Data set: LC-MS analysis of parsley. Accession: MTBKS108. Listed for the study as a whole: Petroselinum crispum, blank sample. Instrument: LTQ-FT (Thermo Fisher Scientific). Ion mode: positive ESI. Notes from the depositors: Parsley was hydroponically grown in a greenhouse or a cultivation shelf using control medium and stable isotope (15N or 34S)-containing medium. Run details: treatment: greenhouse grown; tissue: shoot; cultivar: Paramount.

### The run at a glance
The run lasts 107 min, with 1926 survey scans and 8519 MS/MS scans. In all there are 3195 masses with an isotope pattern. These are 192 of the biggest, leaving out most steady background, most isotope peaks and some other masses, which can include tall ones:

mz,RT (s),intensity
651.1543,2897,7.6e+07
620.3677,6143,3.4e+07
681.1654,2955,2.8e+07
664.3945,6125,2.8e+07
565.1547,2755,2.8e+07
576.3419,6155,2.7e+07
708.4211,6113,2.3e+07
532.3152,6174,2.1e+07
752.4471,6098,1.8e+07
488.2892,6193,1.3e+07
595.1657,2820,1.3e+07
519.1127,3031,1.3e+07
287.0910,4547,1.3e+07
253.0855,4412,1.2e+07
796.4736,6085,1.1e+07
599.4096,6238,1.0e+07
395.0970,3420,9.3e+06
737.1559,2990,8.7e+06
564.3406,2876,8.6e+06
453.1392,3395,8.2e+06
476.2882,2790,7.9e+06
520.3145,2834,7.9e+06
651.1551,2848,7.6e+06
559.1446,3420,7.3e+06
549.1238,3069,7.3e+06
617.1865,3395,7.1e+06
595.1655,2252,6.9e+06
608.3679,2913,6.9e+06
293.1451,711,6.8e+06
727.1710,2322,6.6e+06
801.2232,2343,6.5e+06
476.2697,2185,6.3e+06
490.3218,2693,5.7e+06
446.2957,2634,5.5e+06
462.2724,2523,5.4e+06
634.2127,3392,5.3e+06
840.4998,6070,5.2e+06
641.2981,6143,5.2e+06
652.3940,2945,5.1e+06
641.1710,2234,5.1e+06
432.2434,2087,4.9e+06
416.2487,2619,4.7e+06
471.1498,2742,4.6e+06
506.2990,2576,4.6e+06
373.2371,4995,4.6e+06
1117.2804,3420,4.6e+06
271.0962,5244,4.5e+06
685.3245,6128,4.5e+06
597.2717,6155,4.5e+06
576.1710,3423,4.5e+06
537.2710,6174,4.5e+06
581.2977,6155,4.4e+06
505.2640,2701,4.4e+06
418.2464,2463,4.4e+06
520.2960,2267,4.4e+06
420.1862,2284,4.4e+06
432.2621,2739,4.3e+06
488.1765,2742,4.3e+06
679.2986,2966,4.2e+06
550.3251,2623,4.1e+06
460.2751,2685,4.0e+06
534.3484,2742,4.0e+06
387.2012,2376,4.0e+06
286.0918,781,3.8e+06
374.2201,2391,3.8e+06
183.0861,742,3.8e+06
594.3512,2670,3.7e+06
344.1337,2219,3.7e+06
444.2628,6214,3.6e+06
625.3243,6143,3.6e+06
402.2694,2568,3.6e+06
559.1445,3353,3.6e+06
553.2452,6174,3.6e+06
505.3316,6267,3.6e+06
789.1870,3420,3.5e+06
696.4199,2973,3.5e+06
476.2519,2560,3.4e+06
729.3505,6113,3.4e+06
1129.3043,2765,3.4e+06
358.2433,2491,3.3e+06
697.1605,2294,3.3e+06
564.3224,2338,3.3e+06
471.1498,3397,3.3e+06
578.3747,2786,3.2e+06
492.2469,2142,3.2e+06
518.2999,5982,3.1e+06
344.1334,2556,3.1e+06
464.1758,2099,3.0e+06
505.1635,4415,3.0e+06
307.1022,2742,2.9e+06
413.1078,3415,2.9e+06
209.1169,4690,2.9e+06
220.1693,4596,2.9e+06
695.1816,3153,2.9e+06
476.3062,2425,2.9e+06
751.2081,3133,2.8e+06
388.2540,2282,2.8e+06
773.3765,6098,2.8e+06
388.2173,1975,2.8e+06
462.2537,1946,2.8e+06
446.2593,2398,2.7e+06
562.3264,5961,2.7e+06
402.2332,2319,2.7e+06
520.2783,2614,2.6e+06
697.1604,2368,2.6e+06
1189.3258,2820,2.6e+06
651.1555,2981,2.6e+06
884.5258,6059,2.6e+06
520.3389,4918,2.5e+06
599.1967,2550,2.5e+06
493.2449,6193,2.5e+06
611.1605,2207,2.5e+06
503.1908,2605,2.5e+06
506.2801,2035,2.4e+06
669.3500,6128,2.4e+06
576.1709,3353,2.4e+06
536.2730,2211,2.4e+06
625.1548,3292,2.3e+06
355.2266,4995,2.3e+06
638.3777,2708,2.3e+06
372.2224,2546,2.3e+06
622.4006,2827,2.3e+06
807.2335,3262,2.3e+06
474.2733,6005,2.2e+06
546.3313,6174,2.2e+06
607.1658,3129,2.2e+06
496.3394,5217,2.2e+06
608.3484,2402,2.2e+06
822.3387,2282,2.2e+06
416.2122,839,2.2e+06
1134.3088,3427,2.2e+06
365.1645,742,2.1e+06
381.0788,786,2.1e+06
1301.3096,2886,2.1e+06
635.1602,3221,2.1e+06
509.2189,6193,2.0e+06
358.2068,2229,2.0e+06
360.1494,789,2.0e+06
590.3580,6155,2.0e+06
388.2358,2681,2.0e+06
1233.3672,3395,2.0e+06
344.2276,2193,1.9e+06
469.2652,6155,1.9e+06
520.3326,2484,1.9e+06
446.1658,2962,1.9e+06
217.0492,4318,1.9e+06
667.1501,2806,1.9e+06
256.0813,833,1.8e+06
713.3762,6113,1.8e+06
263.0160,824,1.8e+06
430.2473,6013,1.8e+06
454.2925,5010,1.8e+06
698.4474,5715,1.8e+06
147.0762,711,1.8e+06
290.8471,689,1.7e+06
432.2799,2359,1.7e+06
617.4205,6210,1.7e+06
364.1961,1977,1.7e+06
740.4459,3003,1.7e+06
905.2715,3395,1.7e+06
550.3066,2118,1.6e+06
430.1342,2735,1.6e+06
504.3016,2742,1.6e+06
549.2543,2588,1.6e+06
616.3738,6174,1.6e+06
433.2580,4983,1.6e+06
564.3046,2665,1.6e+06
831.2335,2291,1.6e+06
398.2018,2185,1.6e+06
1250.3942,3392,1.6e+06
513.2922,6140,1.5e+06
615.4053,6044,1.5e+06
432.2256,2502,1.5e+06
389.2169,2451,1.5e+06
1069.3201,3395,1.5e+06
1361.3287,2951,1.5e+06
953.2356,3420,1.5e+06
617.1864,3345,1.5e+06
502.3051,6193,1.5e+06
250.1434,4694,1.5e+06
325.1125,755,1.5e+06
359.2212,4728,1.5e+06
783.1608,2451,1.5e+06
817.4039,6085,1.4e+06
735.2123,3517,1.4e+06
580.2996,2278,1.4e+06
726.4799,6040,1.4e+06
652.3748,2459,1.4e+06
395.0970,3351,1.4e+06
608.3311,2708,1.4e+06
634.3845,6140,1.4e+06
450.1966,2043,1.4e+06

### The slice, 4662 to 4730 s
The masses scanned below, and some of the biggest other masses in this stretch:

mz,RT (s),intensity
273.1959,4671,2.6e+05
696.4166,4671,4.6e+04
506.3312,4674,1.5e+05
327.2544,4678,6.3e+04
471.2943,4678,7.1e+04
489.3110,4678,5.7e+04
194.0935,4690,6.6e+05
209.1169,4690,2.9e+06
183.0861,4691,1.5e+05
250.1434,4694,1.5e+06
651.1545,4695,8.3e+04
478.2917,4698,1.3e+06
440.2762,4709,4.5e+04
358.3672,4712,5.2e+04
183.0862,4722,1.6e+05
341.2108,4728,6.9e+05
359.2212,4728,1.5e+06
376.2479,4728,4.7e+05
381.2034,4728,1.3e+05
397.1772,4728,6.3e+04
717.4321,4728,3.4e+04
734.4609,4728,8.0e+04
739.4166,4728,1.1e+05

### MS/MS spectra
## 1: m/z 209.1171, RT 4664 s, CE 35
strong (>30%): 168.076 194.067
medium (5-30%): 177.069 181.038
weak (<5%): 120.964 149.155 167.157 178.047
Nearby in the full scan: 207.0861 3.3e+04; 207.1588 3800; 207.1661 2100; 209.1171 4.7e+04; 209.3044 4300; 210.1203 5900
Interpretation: Ion formula probably C12H17O3+. Some main peaks are unassigned, so the spectrum may be mixed.

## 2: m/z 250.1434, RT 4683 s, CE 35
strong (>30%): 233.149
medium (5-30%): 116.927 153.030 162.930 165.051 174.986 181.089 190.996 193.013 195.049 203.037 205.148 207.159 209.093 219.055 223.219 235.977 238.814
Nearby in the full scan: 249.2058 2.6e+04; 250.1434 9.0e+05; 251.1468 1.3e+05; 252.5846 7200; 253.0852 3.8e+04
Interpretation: Ion formula probably C14H20NO3+. Some main peaks are unassigned, so the spectrum may be mixed.

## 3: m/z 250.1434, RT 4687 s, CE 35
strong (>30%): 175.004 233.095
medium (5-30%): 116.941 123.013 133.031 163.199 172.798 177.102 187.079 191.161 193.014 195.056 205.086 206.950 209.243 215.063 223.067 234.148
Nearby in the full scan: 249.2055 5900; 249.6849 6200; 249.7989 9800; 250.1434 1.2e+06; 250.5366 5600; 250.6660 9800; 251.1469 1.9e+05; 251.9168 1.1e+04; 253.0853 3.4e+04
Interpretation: Ion formula probably C14H20NO3+. Some main peaks are unassigned, so the spectrum may be mixed.

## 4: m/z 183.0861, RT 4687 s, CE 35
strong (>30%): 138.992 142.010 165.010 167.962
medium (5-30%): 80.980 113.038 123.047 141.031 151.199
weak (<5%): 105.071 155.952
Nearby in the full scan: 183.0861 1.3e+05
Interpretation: Ion formula probably C6H15O6+. Some main peaks are unassigned, so the spectrum may be mixed.

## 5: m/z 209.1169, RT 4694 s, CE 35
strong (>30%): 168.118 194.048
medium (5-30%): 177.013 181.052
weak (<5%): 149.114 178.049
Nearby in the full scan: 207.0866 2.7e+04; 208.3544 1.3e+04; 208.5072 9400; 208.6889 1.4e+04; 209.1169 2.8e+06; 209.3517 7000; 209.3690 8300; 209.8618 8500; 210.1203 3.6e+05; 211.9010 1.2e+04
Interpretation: Ion formula probably C12H17O3+. Some main peaks are unassigned, so the spectrum may be mixed.

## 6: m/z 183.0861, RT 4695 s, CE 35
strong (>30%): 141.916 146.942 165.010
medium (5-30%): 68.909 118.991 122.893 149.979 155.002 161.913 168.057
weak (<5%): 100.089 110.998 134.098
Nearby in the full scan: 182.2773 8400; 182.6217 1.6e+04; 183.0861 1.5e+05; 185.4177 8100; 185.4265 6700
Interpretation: Ion formula probably C6H15O6+. Some main peaks are unassigned, so the spectrum may be mixed.

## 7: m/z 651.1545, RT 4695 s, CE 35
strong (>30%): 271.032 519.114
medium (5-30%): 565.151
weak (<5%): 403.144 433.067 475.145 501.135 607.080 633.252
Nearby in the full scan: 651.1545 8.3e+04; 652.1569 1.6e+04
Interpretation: Ion formula C29H31O17+; adduct and structure open. A better scan would help confirm this.

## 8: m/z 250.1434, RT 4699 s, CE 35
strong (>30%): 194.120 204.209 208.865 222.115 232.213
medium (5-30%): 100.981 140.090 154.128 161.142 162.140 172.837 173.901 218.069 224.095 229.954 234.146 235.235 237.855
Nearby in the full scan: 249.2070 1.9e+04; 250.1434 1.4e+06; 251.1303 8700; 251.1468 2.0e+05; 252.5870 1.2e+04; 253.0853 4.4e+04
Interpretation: Ion formula probably C14H20NO3+. Some main peaks are unassigned, so the spectrum may be mixed.

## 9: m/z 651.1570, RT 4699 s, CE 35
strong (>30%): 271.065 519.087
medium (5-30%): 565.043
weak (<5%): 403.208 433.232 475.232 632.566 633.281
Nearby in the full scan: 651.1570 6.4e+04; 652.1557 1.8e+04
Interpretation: Ion formula C29H31O17+; adduct and structure open. A better scan would help confirm this.

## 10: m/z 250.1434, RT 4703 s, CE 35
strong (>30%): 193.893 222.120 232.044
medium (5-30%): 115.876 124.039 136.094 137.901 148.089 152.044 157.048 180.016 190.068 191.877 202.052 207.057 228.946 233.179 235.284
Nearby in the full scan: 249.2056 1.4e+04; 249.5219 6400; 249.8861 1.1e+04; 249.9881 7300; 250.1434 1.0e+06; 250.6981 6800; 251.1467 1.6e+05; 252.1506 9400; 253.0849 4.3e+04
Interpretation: Ion formula probably C14H20NO3+. A better scan would help confirm this. Some main peaks are unassigned, so the spectrum may be mixed.

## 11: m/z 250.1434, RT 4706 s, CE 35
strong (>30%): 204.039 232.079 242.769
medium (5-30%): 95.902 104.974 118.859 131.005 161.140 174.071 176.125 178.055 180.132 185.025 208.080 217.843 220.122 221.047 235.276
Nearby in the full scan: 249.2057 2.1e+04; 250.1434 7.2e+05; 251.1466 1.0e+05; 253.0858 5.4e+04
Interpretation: Ion formula probably C14H20NO3+. Some main peaks are unassigned, so the spectrum may be mixed.

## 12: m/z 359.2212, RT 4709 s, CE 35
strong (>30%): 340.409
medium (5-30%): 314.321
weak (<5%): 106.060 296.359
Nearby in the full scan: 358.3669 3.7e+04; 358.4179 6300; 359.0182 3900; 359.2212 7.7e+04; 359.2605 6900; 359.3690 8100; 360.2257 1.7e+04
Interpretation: Ion formula probably C22H31O4+. A better scan would help confirm this. Some main peaks are unassigned, so the spectrum may be mixed.

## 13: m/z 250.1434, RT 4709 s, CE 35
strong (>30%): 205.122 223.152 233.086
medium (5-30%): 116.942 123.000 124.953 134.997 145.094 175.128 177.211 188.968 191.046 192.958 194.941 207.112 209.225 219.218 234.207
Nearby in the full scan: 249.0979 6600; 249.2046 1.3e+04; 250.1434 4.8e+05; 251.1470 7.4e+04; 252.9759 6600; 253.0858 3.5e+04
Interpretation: Ion formula probably C14H20NO3+. Some main peaks are unassigned, so the spectrum may be mixed.

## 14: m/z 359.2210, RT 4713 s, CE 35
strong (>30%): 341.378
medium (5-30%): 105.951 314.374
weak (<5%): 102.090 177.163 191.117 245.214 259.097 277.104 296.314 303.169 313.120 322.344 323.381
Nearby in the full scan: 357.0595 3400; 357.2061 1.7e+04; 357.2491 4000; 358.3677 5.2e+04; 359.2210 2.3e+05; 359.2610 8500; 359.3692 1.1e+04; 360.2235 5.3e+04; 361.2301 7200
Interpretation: Ion formula probably C22H31O4+. A better scan would help confirm this. Some main peaks are unassigned, so the spectrum may be mixed.

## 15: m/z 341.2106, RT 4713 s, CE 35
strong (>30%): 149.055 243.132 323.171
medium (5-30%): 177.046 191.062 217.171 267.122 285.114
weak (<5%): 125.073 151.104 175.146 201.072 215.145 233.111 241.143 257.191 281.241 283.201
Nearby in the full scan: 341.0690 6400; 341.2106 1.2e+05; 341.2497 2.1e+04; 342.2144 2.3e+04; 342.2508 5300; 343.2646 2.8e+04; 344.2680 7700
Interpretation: Ion formula probably C22H29O3+. This ion alone may not settle the call. Some main peaks are unassigned, so the spectrum may be mixed.

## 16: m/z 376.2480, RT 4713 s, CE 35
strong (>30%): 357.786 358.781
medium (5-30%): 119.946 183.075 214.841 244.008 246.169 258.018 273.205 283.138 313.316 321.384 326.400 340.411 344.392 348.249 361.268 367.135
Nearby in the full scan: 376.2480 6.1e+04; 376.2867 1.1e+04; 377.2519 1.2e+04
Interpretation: Ion formula probably C22H34NO4+. Some main peaks are unassigned, so the spectrum may be mixed.

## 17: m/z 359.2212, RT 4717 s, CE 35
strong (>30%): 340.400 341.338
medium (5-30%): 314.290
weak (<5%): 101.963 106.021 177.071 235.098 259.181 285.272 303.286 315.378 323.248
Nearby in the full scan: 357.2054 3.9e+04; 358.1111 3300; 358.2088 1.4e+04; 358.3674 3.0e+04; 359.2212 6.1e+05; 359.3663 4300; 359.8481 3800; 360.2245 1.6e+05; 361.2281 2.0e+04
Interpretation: Ion formula probably C22H31O4+. A better scan would help confirm this. Some main peaks are unassigned, so the spectrum may be mixed.

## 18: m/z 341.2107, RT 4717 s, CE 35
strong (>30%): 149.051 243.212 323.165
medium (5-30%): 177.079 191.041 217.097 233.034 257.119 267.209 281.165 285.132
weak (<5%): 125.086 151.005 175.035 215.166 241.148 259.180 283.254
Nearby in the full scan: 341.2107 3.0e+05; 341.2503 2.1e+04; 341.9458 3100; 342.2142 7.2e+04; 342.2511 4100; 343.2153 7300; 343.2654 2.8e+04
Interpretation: Ion formula probably C22H29O3+. This ion alone may not settle the call. Some main peaks are unassigned, so the spectrum may be mixed.

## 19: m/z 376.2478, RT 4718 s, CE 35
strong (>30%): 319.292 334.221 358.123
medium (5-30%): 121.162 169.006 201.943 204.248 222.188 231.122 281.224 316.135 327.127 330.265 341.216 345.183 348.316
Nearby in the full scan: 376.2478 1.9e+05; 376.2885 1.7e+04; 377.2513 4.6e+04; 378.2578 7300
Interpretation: Ion formula probably C22H34NO4+. This ion alone may not settle the call. Some main peaks are unassigned, so the spectrum may be mixed.

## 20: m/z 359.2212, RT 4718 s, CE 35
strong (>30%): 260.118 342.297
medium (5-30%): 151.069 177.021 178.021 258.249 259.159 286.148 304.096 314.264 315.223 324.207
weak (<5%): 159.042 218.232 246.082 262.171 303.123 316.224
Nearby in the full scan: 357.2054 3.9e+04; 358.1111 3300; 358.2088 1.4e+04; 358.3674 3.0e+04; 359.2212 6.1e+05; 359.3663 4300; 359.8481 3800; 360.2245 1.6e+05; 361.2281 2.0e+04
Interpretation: Ion formula probably C22H31O4+. A better scan would help confirm this. Some main peaks are unassigned, so the spectrum may be mixed.

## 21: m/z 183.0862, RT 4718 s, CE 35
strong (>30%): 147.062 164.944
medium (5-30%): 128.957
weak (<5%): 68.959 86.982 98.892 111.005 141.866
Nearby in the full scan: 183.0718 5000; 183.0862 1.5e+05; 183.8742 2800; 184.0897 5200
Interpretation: Ion formula probably C6H15O6+. A better scan would help confirm this. Some main peaks are unassigned, so the spectrum may be mixed.

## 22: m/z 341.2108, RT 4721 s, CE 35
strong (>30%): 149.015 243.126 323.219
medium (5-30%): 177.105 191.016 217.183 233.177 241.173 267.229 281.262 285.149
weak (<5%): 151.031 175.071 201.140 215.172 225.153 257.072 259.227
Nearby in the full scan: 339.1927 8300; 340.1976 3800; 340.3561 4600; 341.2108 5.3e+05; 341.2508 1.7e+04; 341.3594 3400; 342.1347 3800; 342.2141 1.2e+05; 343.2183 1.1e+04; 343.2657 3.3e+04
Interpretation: Ion formula probably C22H29O3+. This ion alone may not settle the call. Some main peaks are unassigned, so the spectrum may be mixed.

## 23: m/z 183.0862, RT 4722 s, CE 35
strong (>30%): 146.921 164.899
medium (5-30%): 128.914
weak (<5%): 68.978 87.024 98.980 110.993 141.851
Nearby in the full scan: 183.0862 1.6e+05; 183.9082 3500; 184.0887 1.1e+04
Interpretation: Ion formula probably C6H15O6+. Some main peaks are unassigned, so the spectrum may be mixed.

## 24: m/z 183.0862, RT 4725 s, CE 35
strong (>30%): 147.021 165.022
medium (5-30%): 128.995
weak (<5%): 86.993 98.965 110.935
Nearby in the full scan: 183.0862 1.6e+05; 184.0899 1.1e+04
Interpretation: Ion formula probably C6H15O6+. Some main peaks are unassigned, so the spectrum may be mixed.

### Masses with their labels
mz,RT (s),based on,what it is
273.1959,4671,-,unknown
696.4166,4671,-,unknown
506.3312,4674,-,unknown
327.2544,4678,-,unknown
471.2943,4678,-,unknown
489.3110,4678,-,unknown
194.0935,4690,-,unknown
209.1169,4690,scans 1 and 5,tentatively C12H17O3+ (the spectrum may be mixed)
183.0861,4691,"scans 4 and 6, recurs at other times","tentatively C6H15O6+ (the spectrum may be mixed) (perhaps background, or a peak's tail)"
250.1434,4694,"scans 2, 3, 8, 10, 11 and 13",tentatively C14H20NO3+ (the spectrum may be mixed)
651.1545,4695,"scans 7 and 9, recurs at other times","probably C29H31O17+ (perhaps background, or a peak's tail)"
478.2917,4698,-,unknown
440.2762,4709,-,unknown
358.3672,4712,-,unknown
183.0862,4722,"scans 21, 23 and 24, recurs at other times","tentatively C6H15O6+ (the spectrum may be mixed) (perhaps background, or a peak's tail)"
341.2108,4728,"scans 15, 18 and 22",tentatively C22H29O3+ (the spectrum may be mixed)
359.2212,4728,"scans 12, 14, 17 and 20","tentatively C22H31O4+ (the spectrum may be mixed), which with 381.2034, 397.1772, 739.4166 and 734.4609 fits [M+H]+ of C22H30O4"
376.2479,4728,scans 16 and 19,tentatively C22H34NO4+ (the spectrum may be mixed)
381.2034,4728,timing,probably [M+Na]+ of the molecule that gives 359.2212 (tentatively C22H30O4)
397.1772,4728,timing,probably [M+K]+ of the molecule that gives 359.2212 (tentatively C22H30O4)
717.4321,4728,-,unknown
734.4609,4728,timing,probably [2M+NH4]+ of the molecule that gives 359.2212 (tentatively C22H30O4)
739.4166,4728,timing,probably [2M+Na]+ of the molecule that gives 359.2212 (tentatively C22H30O4)

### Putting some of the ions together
- At 4728 s, 5 masses probably come from one molecule, C22H30O4: 359.2212 [M+H]+, 381.2034 [M+Na]+, 397.1772 [M+K]+, 739.4166 [2M+Na]+ and 734.4609 [2M+NH4]+.